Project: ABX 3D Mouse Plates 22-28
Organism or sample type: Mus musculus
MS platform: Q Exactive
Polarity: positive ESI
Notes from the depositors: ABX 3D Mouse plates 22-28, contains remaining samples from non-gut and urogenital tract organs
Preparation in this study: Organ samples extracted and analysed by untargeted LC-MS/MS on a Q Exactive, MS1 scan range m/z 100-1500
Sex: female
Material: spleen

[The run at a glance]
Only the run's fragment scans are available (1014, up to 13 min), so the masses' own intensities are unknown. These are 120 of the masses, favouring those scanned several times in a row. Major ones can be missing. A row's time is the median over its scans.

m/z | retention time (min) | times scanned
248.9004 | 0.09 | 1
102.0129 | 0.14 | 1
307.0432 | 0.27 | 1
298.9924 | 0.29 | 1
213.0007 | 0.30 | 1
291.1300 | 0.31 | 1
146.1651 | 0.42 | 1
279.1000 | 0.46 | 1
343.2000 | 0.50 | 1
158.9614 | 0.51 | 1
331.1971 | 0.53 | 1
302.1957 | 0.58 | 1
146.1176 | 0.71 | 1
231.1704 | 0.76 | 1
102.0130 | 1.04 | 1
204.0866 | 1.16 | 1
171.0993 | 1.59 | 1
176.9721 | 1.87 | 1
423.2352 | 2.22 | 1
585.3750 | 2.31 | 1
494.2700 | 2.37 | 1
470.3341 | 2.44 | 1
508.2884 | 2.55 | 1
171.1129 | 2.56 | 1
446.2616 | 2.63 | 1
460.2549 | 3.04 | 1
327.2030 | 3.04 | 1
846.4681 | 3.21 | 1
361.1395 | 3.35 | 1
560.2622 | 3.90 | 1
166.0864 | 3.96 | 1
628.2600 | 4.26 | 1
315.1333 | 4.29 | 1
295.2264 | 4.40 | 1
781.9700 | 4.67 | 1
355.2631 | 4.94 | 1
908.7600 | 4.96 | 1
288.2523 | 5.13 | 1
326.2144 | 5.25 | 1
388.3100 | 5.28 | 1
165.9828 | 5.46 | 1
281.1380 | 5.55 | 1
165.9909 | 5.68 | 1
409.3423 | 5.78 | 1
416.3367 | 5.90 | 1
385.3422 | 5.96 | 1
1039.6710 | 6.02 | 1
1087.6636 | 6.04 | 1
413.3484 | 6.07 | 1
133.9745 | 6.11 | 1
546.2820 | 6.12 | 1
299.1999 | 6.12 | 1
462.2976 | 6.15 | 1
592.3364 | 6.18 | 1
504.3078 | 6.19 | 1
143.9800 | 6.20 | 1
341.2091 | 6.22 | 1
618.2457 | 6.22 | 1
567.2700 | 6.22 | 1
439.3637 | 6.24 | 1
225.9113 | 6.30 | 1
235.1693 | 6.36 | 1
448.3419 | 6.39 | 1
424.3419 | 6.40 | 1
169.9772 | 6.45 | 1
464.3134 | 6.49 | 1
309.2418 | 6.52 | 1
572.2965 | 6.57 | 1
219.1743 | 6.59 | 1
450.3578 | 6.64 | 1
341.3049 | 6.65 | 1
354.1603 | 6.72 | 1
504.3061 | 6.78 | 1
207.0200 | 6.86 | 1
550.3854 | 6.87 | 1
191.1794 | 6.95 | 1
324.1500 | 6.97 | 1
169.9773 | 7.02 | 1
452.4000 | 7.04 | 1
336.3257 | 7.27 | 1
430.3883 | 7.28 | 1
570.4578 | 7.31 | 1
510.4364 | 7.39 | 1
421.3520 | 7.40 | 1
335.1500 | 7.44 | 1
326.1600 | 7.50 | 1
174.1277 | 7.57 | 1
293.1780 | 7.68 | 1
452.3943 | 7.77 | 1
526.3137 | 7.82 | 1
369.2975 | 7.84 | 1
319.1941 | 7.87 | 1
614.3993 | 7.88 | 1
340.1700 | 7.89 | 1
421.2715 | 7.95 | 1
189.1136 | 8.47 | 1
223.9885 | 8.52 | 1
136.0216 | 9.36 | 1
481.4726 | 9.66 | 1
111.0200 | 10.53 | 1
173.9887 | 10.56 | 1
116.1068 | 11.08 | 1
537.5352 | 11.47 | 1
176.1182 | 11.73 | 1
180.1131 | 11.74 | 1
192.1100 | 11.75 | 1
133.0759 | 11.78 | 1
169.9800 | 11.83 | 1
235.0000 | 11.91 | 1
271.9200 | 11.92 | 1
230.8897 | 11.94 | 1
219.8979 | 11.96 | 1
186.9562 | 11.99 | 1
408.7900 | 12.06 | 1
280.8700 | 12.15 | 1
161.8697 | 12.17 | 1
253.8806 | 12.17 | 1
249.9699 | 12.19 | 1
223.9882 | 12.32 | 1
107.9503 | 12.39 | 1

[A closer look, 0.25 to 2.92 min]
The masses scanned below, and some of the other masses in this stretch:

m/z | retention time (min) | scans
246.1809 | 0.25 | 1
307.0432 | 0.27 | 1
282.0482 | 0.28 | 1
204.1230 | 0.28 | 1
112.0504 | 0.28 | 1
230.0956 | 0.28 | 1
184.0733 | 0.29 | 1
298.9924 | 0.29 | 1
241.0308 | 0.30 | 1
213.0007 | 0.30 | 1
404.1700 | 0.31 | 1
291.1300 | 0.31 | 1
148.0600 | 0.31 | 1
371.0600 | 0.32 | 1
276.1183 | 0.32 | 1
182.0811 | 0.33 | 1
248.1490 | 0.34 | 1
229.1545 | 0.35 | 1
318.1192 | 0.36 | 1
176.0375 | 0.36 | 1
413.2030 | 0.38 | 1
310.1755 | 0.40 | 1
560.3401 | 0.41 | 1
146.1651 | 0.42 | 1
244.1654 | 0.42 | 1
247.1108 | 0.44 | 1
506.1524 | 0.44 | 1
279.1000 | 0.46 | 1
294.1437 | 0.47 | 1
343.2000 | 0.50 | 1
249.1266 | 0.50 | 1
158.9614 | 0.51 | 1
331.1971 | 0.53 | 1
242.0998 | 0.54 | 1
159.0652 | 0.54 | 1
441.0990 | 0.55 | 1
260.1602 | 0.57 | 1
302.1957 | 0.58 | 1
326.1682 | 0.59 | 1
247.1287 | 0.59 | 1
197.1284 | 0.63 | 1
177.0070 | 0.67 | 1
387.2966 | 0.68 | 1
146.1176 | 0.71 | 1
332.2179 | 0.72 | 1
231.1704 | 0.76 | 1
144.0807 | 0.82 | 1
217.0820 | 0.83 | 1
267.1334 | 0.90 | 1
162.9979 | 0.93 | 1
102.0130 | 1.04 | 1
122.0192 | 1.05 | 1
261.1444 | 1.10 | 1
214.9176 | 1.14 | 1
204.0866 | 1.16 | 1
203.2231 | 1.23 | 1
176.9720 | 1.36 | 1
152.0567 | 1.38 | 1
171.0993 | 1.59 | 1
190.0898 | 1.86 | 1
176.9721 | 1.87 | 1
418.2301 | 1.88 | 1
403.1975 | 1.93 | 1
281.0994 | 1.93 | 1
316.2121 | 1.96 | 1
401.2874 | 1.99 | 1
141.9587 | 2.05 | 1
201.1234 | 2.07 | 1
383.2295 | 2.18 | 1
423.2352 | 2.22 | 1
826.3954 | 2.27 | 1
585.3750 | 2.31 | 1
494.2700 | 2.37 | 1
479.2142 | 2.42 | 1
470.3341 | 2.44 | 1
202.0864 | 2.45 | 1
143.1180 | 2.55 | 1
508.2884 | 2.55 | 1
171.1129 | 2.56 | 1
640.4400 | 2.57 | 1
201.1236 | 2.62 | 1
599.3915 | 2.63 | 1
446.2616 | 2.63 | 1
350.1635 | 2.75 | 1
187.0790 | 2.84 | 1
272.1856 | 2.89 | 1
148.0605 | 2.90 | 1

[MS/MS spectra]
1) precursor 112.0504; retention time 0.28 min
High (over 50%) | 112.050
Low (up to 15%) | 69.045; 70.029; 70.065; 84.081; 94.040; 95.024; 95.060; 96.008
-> Composition C4H6N3O+; not identified further. Class: Diazines.
Assigned peaks: 112.050 C4H6N3O+ (precursor); 95.024 C4H3N2O+ (NH3 lost); 94.040 C4H4N3+ (H2O lost); 70.029 C3H4NO+ (CH2N2 lost); 69.045 C3H5N2+ (HNCO lost)

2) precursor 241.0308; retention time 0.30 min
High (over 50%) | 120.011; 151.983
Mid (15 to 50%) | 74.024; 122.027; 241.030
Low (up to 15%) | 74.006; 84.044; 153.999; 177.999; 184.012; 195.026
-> [M+H]+ of Cystine (C6H12N2O4S2); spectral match. O=C(O)C(N)CSSCC(N)C(=O)O. (Organic acids and derivatives > Carboxylic acids and derivatives).
Assigned peaks: 241.030 C6H13N2O4S2+ (precursor); 195.026 C5H11N2O2S2+ (CH2O2 lost); 177.999 C5H8NO2S2+ (CH5NO2 lost); 153.999 C3H8NO2S2+ (C3H5NO2 lost); 151.983 C3H6NO2S2+ (C3H7NO2 lost); 122.027 C3H8NO2S+ (C3H5NO2S lost); 120.011 C3H6NO2S+ (C3H7NO2S lost); 74.024 C2H4NO2+ (C4H9NO2S2 lost); 74.006 C2H4NS+ (C4H9NO4S lost)

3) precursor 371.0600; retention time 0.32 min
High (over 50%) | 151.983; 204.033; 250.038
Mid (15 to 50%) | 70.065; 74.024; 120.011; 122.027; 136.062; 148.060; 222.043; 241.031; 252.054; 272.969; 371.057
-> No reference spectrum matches. Candidate ion formulas, none certain: C16H14ClF2N2O4+, score 0.31. Fragments with one fitting formula: 148.060 C5H10NO4+, 136.062 C5H6N5+, 74.024 C2H4NO2+, 70.065 C4H8N+. Possible markers: 136.062 (protonated adenine), 70.065 (proline immonium).

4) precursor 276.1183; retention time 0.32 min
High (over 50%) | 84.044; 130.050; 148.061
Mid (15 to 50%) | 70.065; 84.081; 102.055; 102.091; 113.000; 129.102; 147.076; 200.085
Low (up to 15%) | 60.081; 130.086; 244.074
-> Composition C10H18N3O6+; not identified further. Class: Carboxylic acids and derivatives.
Assigned peaks: 148.061 C5H10NO4+ (C5H8N2O2 lost); 147.076 C5H11N2O3+ (C5H7NO3 lost); 130.086 C6H12NO2+ (C4H6N2O4 lost); 130.050 C5H8NO3+ (C5H10N2O3 lost); 129.102 C6H13N2O+ (C4H5NO5 lost); 102.091 C5H12NO+ (C5H6N2O5 lost); 102.055 C4H8NO2+ (C6H10N2O4 lost); 84.081 C5H10N+ (C5H8N2O6 lost); 84.044 C4H6NO+ (C6H12N2O5 lost); 70.065 C4H8N+; 60.081 C3H10N+

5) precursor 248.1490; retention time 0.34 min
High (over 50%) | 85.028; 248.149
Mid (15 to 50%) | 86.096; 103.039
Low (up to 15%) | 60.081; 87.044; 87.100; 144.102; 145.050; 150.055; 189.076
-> [M+H]+ of CAR 4:0;O, C11H21NO5 (rule-based lipid annotation).
Assigned peaks: 248.149 C11H22NO5+ (precursor); 189.076 C8H13O5+ (C3H9N lost); 150.055 C8H8NO2+; 145.050 C6H9O4+ (C5H13NO lost); 144.102 C7H14NO2+ (C4H8O3 lost); 103.039 C4H7O3+ (C7H15NO2 lost); 87.044 C4H7O2+ (C7H15NO3 lost); 86.096 C5H12N+ (C6H10O5 lost); 85.028 C4H5O2+ (C7H17NO3 lost); 60.081 C3H10N+ (C8H12O5 lost)

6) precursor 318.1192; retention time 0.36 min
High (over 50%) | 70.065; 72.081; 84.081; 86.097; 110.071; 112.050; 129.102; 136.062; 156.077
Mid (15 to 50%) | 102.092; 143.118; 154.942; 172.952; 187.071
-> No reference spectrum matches. Candidate ion formulas, none certain: C14H16N5O4+, score 0.37. Fragments with one fitting formula: 156.077 C6H10N3O2+, 143.118 C7H15N2O+, 136.062 C5H6N5+, 129.102 C6H13N2O+, 112.050 C4H6N3O+, 110.071 C5H8N3+, 102.092 C5H12NO+, 86.097 C5H12N+, 84.081 C5H10N+, 72.081 C4H10N+, 70.065 C4H8N+. Possible markers: 136.062 (protonated adenine), 110.071 (histidine immonium), 86.097 (leucine or isoleucine immonium).

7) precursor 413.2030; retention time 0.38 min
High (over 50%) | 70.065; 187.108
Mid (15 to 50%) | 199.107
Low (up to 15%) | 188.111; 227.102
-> C18H29N4O7+; most likely C18H28N4O7 as [M+H]+. No structure assigned. Class: Polypeptides.
Possible structures for C18H28N4O7 [M+H]+ (probability): CC(NC(=O)C1CCCN1C(=O)C(CCC(=O)O)NC(=O)C1CCCN1)C(=O)O (in silico) (0.20); not listed (0.80)
Assigned peaks: 227.102 C10H15N2O4+ (C8H14N2O3 lost); 199.107 C9H15N2O3+; 187.108 C8H15N2O3+; 70.065 C4H8N+

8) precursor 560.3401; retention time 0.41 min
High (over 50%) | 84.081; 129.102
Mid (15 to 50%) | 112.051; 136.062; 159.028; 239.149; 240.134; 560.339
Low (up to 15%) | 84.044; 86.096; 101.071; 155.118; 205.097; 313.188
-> C24H46N7O8+; most likely C24H45N7O8 as [M+H]+. No structure assigned. Class: Carboxylic acids and derivatives.
Possible structures for C24H45N7O8 [M+H]+ (probability): CC(C)CC(NC(=O)C(CCC(N)=O)NC(=O)C(N)CCCCN)C(=O)NC(C)C(=O)NC(C(=O)O)C(C)O (in silico) (0.12); not listed (0.88)
Assigned peaks: 560.339 C24H46N7O8+ (precursor); 313.188 C14H25N4O4+; 240.134 C11H18N3O3+; 205.097 C11H13N2O2+; 159.028 C6H7O5+; 155.118 C8H15N2O+; 136.062 C5H6N5+; 129.102 C6H13N2O+; 112.051 C4H6N3O+; 101.071 C4H9N2O+; 86.096 C5H12N+; 84.081 C5H10N+; 84.044 C4H6NO+

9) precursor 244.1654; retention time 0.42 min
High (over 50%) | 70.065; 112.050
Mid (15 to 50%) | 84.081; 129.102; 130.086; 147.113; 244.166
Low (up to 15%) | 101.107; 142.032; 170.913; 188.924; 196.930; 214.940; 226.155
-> Composition C11H22N3O3+; not identified further. Class: Carboxylic acids and derivatives.
Assigned peaks: 244.166 C11H22N3O3+ (precursor); 226.155 C11H20N3O2+ (H2O lost); 147.113 C6H15N2O2+ (C5H7NO lost); 130.086 C6H12NO2+ (C5H10N2O lost); 129.102 C6H13N2O+ (C5H9NO2 lost); 112.050 C4H6N3O+ (C7H16O2 lost); 101.107 C5H13N2+ (C6H9NO3 lost); 84.081 C5H10N+ (C6H12N2O3 lost); 70.065 C4H8N+ (C7H14N2O3 lost)

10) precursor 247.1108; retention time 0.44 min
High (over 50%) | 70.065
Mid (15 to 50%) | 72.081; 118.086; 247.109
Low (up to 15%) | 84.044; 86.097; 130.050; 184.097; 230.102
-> Composition C10H19N2O3S+; not identified further. Class: Carboxylic acids and derivatives.
Assigned peaks: 247.109 C10H19N2O3S+ (precursor); 184.097 C9H14NO3+ (CH5NS lost); 130.050 C5H8NO3+ (C5H11NS lost); 118.086 C5H12NO2+ (C5H7NOS lost); 86.097 C5H12N+ (C5H7NO3S lost); 84.044 C4H6NO+ (C6H13NO2S lost); 72.081 C4H10N+ (C6H9NO3S lost); 70.065 C4H8N+ (C6H11NO3S lost)

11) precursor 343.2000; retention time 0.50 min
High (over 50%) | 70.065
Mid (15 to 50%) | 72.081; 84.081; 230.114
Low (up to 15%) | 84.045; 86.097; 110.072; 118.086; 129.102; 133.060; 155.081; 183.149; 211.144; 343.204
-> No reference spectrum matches. No confident formula. Fragments with one fitting formula: 155.081 C7H11N2O2+, 129.102 C6H13N2O+, 118.086 C5H12NO2+, 110.072 C5H8N3+, 86.097 C5H12N+, 84.081 C5H10N+, 84.045 C4H6NO+, 72.081 C4H10N+, 70.065 C4H8N+. Possible markers: 84.081 (lysine or pipecolate immonium), 70.065 (proline immonium).

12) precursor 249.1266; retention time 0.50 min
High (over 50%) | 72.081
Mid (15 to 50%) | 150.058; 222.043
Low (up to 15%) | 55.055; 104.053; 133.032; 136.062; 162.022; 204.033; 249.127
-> [M+H]+ of C10H20N2O3S; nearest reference CSCCC(NC(=O)C(N)C(C)C)C(=O)O, or a close isomer. Belongs to Organic acids and derivatives > Carboxylic acids and derivatives.
Assigned peaks: 249.127 C10H21N2O3S+ (precursor); 150.058 C5H12NO2S+ (C5H9NO lost); 133.032 C5H9O2S+ (C5H12N2O lost); 104.053 C4H10NS+ (C6H11NO3 lost); 72.081 C4H10N+ (C6H11NO3S lost); 55.055 C4H7+ (C6H14N2O3S lost)

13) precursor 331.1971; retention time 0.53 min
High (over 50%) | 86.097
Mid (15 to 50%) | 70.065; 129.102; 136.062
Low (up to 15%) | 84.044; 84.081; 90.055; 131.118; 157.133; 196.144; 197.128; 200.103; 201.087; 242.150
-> C14H27N4O5+; most likely C14H26N4O5 as [M+H]+. No structure assigned.
Assigned peaks: 242.150 C11H20N3O3+ (C3H7NO2 lost); 201.087 C8H13N2O4+ (C6H14N2O lost); 200.103 C8H14N3O3+ (C6H13NO2 lost); 197.128 C10H17N2O2+ (C4H10N2O3 lost); 196.144 C10H18N3O+ (C4H9NO4 lost); 157.133 C8H17N2O+ (C6H10N2O4 lost); 131.118 C6H15N2O+; 129.102 C6H13N2O+; 90.055 C3H8NO2+; 86.097 C5H12N+; 84.081 C5H10N+; 84.044 C4H6NO+; 70.065 C4H8N+

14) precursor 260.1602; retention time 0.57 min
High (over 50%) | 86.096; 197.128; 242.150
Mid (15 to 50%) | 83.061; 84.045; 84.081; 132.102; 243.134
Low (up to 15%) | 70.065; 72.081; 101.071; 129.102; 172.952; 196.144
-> C11H22N3O4+; most likely C11H21N3O4 as [M+H]+. No structure assigned. Class: Carboxylic acids and derivatives.
Possible structures for C11H21N3O4 [M+H]+ (probability): Gln-Ile, CCC(C)C(NC(=O)C(N)CCC(N)=O)C(=O)O (0.10); Gln-Leu, CC(C)CC(NC(=O)C(N)CCC(N)=O)C(=O)O (0.06); not listed (0.84)
Assigned peaks: 243.134 C11H19N2O4+ (NH3 lost); 242.150 C11H20N3O3+ (H2O lost); 197.128 C10H17N2O2+ (CH5NO2 lost); 196.144 C10H18N3O+ (CH2O2 + H2O lost); 132.102 C6H14NO2+ (C5H8N2O2 lost); 129.102 C6H13N2O+ (C5H9NO3 lost); 101.071 C4H9N2O+ (C7H13NO3 lost); 86.096 C5H12N+ (C6H10N2O4 lost); 84.081 C5H10N+ (C6H12N2O4 lost); 84.045 C4H6NO+ (C7H16N2O3 lost); 83.061 C4H7N2+ (C7H15NO4 lost); 72.081 C4H10N+ (C7H12N2O4 lost); 70.065 C4H8N+ (C7H14N2O4 lost)

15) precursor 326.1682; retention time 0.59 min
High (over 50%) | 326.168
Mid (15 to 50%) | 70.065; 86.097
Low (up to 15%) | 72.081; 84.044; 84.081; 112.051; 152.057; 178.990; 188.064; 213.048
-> C13H25N3NaO5+; most likely C13H25N3O5 as [M+Na]+. No structure assigned. Class: Polypeptides. Another ion of the same compound would help confirm this.
Assigned peaks: 326.168 C13H25N3NaO5+ (precursor); 213.048 C6H10N2NaO5+ (C7H15N lost); 188.064 C4H11N3NaO4+ (C9H14O lost); 112.051 C4H6N3O+; 86.097 C5H12N+; 84.081 C5H10N+; 84.044 C4H6NO+; 72.081 C4H10N+; 70.065 C4H8N+

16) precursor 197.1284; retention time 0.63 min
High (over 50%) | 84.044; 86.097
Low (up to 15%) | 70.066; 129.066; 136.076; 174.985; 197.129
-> Composition C10H17N2O2+; not identified further. Class: Carboxylic acids and derivatives. Possibly formed in the source.
Assigned peaks: 197.129 C10H17N2O2+ (precursor); 136.076 C8H10NO+ (C2H7NO lost); 129.066 C5H9N2O2+ (C5H8 lost); 86.097 C5H12N+ (C5H5NO2 lost); 84.044 C4H6NO+ (C6H11NO lost); 70.066 C4H8N+ (C6H9NO2 lost)

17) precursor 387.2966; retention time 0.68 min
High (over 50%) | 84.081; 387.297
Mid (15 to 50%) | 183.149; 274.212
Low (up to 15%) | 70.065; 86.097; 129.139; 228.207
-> C19H39N4O4+; most likely C19H38N4O4 as [M+H]+. No structure assigned. Class: Carboxylic acids and derivatives.
Assigned peaks: 387.297 C19H39N4O4+ (precursor); 274.212 C13H28N3O3+ (C6H11NO lost); 228.207 C12H26N3O+ (C7H13NO3 lost); 183.149 C10H19N2O+; 129.139 C7H17N2+; 86.097 C5H12N+; 84.081 C5H10N+; 70.065 C4H8N+

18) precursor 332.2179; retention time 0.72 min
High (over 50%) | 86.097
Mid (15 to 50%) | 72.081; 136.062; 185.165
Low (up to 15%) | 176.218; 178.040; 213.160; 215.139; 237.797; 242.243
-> C15H30N3O5+; most likely C15H29N3O5 as [M+H]+. No structure assigned.
Possible structures for C15H29N3O5 [M+H]+ (probability): Leu-Val-Thr, CC(C)CC(N)C(=O)NC(C(=O)NC(C(=O)O)C(C)O)C(C)C (0.08); Ile-Val-Thr, CCC(C)C(N)C(=O)NC(C(=O)NC(C(=O)O)C(C)O)C(C)C (0.03); not listed (0.89)
Assigned peaks: 215.139 C10H19N2O3+ (C5H11NO2 lost); 213.160 C11H21N2O2+ (C4H9NO3 lost); 185.165 C10H21N2O+ (C5H9NO4 lost); 86.097 C5H12N+; 72.081 C4H10N+

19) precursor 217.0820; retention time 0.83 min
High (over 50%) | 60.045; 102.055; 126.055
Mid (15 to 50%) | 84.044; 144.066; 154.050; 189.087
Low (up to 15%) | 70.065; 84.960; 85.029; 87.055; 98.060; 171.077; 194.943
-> Composition C8H13N2O5+; not identified further.
Assigned peaks: 189.087 C7H13N2O4+ (CO lost); 171.077 C7H11N2O3+ (CH2O2 lost); 154.050 C7H8NO3+ (CH5NO2 lost); 144.066 C6H10NO3+ (C2H3NO2 lost); 126.055 C6H8NO2+ (C2H5NO3 lost); 102.055 C4H8NO2+ (C4H5NO3 lost); 98.060 C5H8NO+ (C3H5NO4 lost); 87.055 C3H7N2O+ (C5H6O4 lost); 85.029 C4H5O2+ (C4H8N2O3 lost); 84.044 C4H6NO+ (C4H7NO4 lost); 70.065 C4H8N+ (C4H5NO5 lost); 60.045 C2H6NO+ (C6H7NO4 lost)

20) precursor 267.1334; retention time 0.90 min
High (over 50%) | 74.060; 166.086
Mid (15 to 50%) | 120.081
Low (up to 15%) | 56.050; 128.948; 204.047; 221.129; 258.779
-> H-Thr-Phe-OH, C13H18N2O4, [M+H]+, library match (level 2). SMILES c1ccc(CC(NC(=O)C(N)C(C)O)C(=O)O)cc1.
Assigned peaks: 221.129 C12H17N2O2+ (CH2O2 lost); 166.086 C9H12NO2+ (piece *NC(Cc1ccccc1)C(=O)O); 120.081 C8H10N+ phenylalanine immonium; 74.060 C3H8NO+ (C10H11NO3 lost); 56.050 C3H6N+

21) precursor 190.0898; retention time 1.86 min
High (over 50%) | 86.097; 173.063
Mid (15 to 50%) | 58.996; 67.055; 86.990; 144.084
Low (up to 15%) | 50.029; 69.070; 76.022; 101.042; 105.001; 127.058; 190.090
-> C8H16NO2S+; most likely C8H15NO2S as [M+H]+. No structure assigned. Class: Carboxylic acids and derivatives.
Possible structures for C8H15NO2S [M+H]+ (probability): 2-(2-methylpropyl)-1,3-thiazolidine-4-carboxylic acid, CC(C)CC1NC(C(=O)O)CS1 (0.35); 2-butyl-1,3-thiazolidine-4-carboxylic acid, CCCCC1NC(C(=O)O)CS1 (0.17); 2-butan-2-yl-1,3-thiazolidine-4-carboxylic acid, CCC(C)C1NC(C(=O)O)CS1 (0.03); not listed (0.45)
Assigned peaks: 190.090 C8H16NO2S+ (precursor); 173.063 C8H13O2S+ (NH3 lost); 144.084 C7H14NS+ (CH2O2 lost); 127.058 C7H11S+ (CH5NO2 lost); 105.001 C3H5O2S+ (C5H11N lost); 101.042 C5H9S+ (C3H7NO2 lost); 86.990 C3H3OS+ (C5H13NO lost); 86.097 C5H12N+ (C3H4O2S lost); 76.022 C2H6NS+ (C6H10O2 lost); 69.070 C5H9+ (C3H7NO2S lost); 67.055 C5H7+ (C3H9NO2S lost); 58.996 C2H3S+ (C6H13NO2 lost)

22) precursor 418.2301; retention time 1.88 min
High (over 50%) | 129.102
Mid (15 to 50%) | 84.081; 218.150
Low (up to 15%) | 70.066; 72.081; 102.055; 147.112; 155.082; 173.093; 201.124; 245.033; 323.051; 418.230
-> C17H32N5O7+; most likely C17H31N5O7 as [M+H]+. No structure assigned. Class: Polypeptides.
Assigned peaks: 418.230 C17H32N5O7+ (precursor); 218.150 C9H20N3O3+; 201.124 C9H17N2O3+; 155.082 C7H11N2O2+; 147.112 C6H15N2O2+; 129.102 C6H13N2O+; 102.055 C4H8NO2+; 84.081 C5H10N+; 72.081 C4H10N+; 70.066 C4H8N+

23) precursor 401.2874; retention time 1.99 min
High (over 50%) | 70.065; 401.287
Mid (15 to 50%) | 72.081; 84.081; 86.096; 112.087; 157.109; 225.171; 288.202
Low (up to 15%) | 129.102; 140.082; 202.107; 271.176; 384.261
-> C18H37N6O4+; most likely C18H36N6O4 as [M+H]+. No structure assigned. Class: Polypeptides.
Possible structures for C18H36N6O4 [M+H]+ (probability): Arg-Ile-Ile, CCC(C)C(NC(=O)C(NC(=O)C(N)CCCN=C(N)N)C(C)CC)C(=O)O (0.08); Arg-Ile-Leu, CCC(C)C(NC(=O)C(N)CCCN=C(N)N)C(=O)NC(CC(C)C)C(=O)O (0.04); Arg-Leu-Ile, CCC(C)C(NC(=O)C(CC(C)C)NC(=O)C(N)CCCN=C(N)N)C(=O)O (0.04); not listed (0.84)
Assigned peaks: 401.287 C18H37N6O4+ (precursor); 384.261 C18H34N5O4+ (NH3 lost); 288.202 C12H26N5O3+ (C6H11NO lost); 271.176 C12H23N4O3+ (C6H14N2O lost); 225.171 C11H21N4O+ (C7H16N2O3 lost); 202.107 C9H16NO4+ (C9H21N5 lost); 157.109 C6H13N4O+; 140.082 C6H10N3O+; 129.102 C6H13N2O+; 112.087 C5H10N3+; 86.096 C5H12N+; 84.081 C5H10N+; 72.081 C4H10N+; 70.065 C4H8N+

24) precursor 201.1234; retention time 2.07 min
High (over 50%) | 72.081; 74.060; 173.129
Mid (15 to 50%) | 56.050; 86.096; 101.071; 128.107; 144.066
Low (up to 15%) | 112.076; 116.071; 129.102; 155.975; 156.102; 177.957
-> Composition C9H17N2O3+; not identified further.
Possible structures for C9H16N2O3 [M+H]+ (probability): 3-[(1R)-1-hydroxyethyl]-6-propan-2-ylpiperazine-2,5-dione, CC(C)C1NC(=O)C(C(C)O)NC1=O (0.26); not listed (0.74)
Assigned peaks: 173.129 C8H17N2O2+ (CO lost); 156.102 C8H14NO2+ (CH3NO lost); 144.066 C6H10NO3+ (C3H7N lost); 129.102 C6H13N2O+ (C3H4O2 lost); 128.107 C7H14NO+ (C2H3NO2 lost); 116.071 C5H10NO2+ (C4H7NO lost); 112.076 C6H10NO+ (C3H7NO2 lost); 101.071 C4H9N2O+ (C5H8O2 lost); 86.096 C5H12N+ (C4H5NO3 lost); 74.060 C3H8NO+ (C6H9NO2 lost); 72.081 C4H10N+ (C5H7NO3 lost); 56.050 C3H6N+ (C6H11NO3 lost)

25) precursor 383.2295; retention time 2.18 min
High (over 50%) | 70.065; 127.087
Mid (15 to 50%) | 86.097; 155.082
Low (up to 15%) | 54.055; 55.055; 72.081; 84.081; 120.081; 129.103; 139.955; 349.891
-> C18H31N4O5+; most likely C18H30N4O5 as [M+H]+. No structure assigned. Class: Polypeptides.
Possible structures for C18H30N4O5 [M+H]+ (probability): CC(C)CC(NC(=O)C1CCCN1C(=O)C1CCCN1C(=O)CN)C(=O)O (in silico) (0.10); CCC(C)C(NC(=O)C1CCCN1C(=O)C1CCCN1C(=O)CN)C(=O)O (in silico) (0.06); not listed (0.84)
Assigned peaks: 155.082 C7H11N2O2+; 129.103 C6H13N2O+; 127.087 C6H11N2O+; 120.081 C8H10N+; 86.097 C5H12N+; 84.081 C5H10N+; 72.081 C4H10N+; 70.065 C4H8N+; 55.055 C4H7+

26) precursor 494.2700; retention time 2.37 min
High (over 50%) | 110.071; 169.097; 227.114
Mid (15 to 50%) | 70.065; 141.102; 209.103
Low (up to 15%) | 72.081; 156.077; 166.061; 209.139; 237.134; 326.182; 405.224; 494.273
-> C22H36N7O6+; most likely C22H35N7O6 as [M+H]+. No structure assigned. Class: Polypeptides.
Assigned peaks: 494.273 C22H36N7O6+ (precursor); 405.224 C19H29N6O4+ (C3H7NO2 lost); 326.182 C14H24N5O4+ (C8H12N2O2 lost); 227.114 C9H15N4O3+; 209.103 C9H13N4O2+; 169.097 C8H13N2O2+; 166.061 C7H8N3O2+; 156.077 C6H10N3O2+; 141.102 C7H13N2O+; 110.071 C5H8N3+; 72.081 C4H10N+; 70.065 C4H8N+

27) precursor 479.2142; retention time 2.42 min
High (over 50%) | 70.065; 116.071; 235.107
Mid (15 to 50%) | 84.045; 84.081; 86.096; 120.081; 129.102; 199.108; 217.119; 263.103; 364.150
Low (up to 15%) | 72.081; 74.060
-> C22H31N4O8+; most likely C22H30N4O8 as [M+H]+. No structure assigned. Class: Polypeptides.
Possible structures for C22H30N4O8 [M+H]+ (probability): CC(O)C(NC(=O)C(Cc1ccccc1)NC(=O)C(N)CC(=O)O)C(=O)N1CCCC1C(=O)O (in silico) (0.20); not listed (0.80)
Assigned peaks: 364.150 C17H22N3O6+ (C5H9NO2 lost); 263.103 C13H15N2O4+; 235.107 C12H15N2O3+; 217.119 C9H17N2O4+; 199.108 C9H15N2O3+; 129.102 C6H13N2O+; 120.081 C8H10N+; 116.071 C5H10NO2+; 86.096 C5H12N+; 84.081 C5H10N+; 84.045 C4H6NO+; 74.060 C3H8NO+; 72.081 C4H10N+; 70.065 C4H8N+

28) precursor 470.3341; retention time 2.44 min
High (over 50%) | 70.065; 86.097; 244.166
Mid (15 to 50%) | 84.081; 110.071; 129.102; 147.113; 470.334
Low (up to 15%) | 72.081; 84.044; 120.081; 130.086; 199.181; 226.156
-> C23H44N5O5+; most likely C23H43N5O5 as [M+H]+. No structure assigned. Class: Polypeptides.
Assigned peaks: 470.334 C23H44N5O5+ (precursor); 244.166 C11H22N3O3+; 226.156 C11H20N3O2+; 199.181 C11H23N2O+; 147.113 C6H15N2O2+; 130.086 C6H12NO2+; 129.102 C6H13N2O+; 120.081 C8H10N+; 110.071 C5H8N3+; 86.097 C5H12N+; 84.081 C5H10N+; 84.044 C4H6NO+; 72.081 C4H10N+; 70.065 C4H8N+

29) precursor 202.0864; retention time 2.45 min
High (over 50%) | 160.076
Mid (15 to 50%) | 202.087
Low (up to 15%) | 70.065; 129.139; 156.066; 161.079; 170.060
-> Composition C12H12NO2+; not identified further. Class: Indoles and derivatives.
Assigned peaks: 202.087 C12H12NO2+ (precursor); 170.060 C11H8NO+ (CH4O lost); 160.076 C10H10NO+ (C2H2O lost); 70.065 C4H8N+ (C8H4O2 lost)

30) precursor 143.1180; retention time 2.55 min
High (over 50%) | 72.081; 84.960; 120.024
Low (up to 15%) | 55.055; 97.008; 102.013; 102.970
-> Composition C7H15N2O+; not identified further. Possibly formed in the source. Some main peaks are unassigned, so the spectrum may be mixed.

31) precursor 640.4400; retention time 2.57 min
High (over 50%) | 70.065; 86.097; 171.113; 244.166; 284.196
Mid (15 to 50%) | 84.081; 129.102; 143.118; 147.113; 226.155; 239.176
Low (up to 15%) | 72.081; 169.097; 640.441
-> C31H58N7O7+; most likely C31H57N7O7 as [M+H]+. No structure assigned.
Assigned peaks: 640.441 C31H58N7O7+ (precursor); 284.196 C14H26N3O3+; 244.166 C11H22N3O3+; 239.176 C13H23N2O2+; 226.155 C11H20N3O2+; 171.113 C8H15N2O2+; 169.097 C8H13N2O2+; 147.113 C6H15N2O2+; 143.118 C7H15N2O+; 129.102 C6H13N2O+; 86.097 C5H12N+; 84.081 C5H10N+; 72.081 C4H10N+; 70.065 C4H8N+

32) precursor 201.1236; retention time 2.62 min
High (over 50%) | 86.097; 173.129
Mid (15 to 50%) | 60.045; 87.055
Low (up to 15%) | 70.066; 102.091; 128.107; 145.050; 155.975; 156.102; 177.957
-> C9H17N2O3+; most likely C9H16N2O3 as [M+H]+. No structure assigned. Class: Carboxylic acids and derivatives.
Possible structures for C9H16N2O3 [M+H]+ (probability): Cyclo-(Ile-Ser), CCC(C)C1NC(=O)C(CO)NC1=O (0.29); CC(C)CC1N=C(O)C(CO)N=C1O (0.19); not listed (0.52)
Assigned peaks: 173.129 C8H17N2O2+ (CO lost); 156.102 C8H14NO2+ (CH3NO lost); 128.107 C7H14NO+ (C2H3NO2 lost); 102.091 C5H12NO+ (C4H5NO2 lost); 87.055 C3H7N2O+ (C6H10O2 lost); 86.097 C5H12N+ (C4H5NO3 lost); 70.066 C4H8N+ (C5H9NO3 lost); 60.045 C2H6NO+ (C7H11NO2 lost)

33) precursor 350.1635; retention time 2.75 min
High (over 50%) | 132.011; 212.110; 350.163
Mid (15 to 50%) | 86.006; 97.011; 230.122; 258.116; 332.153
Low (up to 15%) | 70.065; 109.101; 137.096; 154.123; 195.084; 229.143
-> C15H28NO6S+; most likely C15H27NO6S as [M+H]+. No structure assigned.
Possible structures for C15H27NO6S [M+H]+ (probability): O=C(CCCCCCCC1NC(C(=O)O)CS1)OCC(O)CO (in silico) (0.21); not listed (0.79)
Assigned peaks: 350.163 C15H28NO6S+ (precursor); 332.153 C15H26NO5S+ (H2O lost); 258.116 C12H20NO3S+ (C3H8O3 lost); 230.122 C11H20NO2S+ (C4H8O4 lost); 229.143 C12H21O4+ (C3H7NO2S lost); 212.110 C11H18NOS+ (C4H10O5 lost); 154.123 C9H16NO+ (C6H12O5S lost); 137.096 C9H13O+; 132.011 C4H6NO2S+; 109.101 C8H13+; 97.011 C5H5S+; 86.006 C3H4NS+; 70.065 C4H8N+

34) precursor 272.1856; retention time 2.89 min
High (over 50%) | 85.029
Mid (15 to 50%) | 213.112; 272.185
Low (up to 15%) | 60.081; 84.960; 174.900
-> Fragments are those of a acylcarnitine. Mass fits CAR 7:1, C14H25NO4, as [M+H]+.
Assigned peaks: 272.185 C14H26NO4+ (precursor); 213.112 C11H17O4+ (C3H9N lost); 85.029 C4H5O2+ (C10H21NO2 lost); 60.081 C3H10N+

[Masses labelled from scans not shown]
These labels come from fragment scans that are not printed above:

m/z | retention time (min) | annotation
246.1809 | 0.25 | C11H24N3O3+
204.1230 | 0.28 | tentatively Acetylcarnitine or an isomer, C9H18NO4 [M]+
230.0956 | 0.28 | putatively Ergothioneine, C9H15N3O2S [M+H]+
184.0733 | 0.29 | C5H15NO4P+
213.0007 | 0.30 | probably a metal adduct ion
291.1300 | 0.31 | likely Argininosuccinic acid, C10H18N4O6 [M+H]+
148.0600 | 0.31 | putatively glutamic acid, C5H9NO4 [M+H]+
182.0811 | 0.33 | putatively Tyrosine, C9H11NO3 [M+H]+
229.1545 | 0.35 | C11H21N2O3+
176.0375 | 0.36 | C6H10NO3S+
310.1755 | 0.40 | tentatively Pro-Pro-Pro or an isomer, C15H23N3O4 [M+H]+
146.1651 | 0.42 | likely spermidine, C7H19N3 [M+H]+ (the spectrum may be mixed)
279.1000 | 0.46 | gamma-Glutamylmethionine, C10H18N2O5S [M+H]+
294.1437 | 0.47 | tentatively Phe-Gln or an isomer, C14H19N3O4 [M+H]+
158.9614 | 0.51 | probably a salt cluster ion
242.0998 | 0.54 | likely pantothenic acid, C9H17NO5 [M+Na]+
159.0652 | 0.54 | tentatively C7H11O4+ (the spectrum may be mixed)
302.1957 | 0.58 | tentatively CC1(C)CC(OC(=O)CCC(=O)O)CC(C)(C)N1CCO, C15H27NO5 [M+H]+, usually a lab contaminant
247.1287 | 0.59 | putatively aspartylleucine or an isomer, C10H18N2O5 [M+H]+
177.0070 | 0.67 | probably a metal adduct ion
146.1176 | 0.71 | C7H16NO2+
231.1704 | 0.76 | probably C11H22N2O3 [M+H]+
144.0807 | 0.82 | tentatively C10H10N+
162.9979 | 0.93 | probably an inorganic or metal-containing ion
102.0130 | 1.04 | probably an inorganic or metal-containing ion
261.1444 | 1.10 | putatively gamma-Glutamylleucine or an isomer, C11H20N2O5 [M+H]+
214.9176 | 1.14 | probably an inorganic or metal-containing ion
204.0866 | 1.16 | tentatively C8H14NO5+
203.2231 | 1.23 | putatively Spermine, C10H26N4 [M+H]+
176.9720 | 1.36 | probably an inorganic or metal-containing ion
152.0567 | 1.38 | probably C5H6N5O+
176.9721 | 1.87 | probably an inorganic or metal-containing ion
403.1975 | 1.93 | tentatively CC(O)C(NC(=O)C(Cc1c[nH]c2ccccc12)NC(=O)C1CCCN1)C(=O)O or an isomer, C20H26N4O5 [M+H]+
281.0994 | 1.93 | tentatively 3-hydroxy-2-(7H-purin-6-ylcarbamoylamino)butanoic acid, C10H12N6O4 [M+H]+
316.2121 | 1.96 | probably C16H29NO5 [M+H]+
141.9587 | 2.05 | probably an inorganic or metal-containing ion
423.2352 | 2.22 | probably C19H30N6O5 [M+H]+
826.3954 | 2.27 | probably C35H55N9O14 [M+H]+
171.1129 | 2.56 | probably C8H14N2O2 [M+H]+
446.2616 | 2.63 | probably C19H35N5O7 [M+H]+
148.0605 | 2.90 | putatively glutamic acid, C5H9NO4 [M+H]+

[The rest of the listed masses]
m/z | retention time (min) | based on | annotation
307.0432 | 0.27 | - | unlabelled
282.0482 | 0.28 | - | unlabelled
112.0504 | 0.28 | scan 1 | C4H6N3O+
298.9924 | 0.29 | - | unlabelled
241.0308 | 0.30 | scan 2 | putatively Cystine, C6H12N2O4S2 [M+H]+
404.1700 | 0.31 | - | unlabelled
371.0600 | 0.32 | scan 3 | unlabelled
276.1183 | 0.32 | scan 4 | C10H18N3O6+
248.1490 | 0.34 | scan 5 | CAR 4:0;O, C11H21NO5 [M+H]+
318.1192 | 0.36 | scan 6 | unlabelled
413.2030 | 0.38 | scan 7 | probably C18H28N4O7 [M+H]+
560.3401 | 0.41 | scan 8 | probably C24H45N7O8 [M+H]+
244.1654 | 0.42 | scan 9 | C11H22N3O3+
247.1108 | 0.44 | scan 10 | C10H19N2O3S+
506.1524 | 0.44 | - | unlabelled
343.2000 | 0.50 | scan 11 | unlabelled
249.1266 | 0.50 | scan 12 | tentatively CSCCC(NC(=O)C(N)C(C)C)C(=O)O or an isomer, C10H20N2O3S [M+H]+
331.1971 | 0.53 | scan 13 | probably C14H26N4O5 [M+H]+
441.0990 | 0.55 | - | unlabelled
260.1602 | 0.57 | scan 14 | probably C11H21N3O4 [M+H]+
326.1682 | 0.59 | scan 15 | probably C13H25N3O5 [M+Na]+
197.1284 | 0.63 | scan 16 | C10H17N2O2+
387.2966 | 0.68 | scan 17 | probably C19H38N4O4 [M+H]+
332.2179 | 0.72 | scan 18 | probably C15H29N3O5 [M+H]+
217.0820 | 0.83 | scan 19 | C8H13N2O5+
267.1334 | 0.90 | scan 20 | putatively H-Thr-Phe-OH, C13H18N2O4 [M+H]+
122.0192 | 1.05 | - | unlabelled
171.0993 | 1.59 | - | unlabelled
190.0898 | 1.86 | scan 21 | probably C8H15NO2S [M+H]+
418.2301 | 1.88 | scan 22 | probably C17H31N5O7 [M+H]+
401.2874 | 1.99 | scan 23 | probably C18H36N6O4 [M+H]+
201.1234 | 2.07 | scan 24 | C9H17N2O3+
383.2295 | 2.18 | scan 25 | probably C18H30N4O5 [M+H]+
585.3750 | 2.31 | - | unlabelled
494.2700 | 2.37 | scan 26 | probably C22H35N7O6 [M+H]+
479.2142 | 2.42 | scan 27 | probably C22H30N4O8 [M+H]+
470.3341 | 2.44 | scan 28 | probably C23H43N5O5 [M+H]+
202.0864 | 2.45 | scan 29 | C12H12NO2+
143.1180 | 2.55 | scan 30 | probably C7H15N2O+ (the spectrum may be mixed)
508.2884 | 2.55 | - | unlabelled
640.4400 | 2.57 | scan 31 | probably C31H57N7O7 [M+H]+
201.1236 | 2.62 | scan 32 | probably C9H16N2O3 [M+H]+
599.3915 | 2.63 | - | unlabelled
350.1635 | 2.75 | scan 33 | probably C15H27NO6S [M+H]+
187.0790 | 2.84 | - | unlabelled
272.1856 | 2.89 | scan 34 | CAR 7:1, C14H25NO4 [M+H]+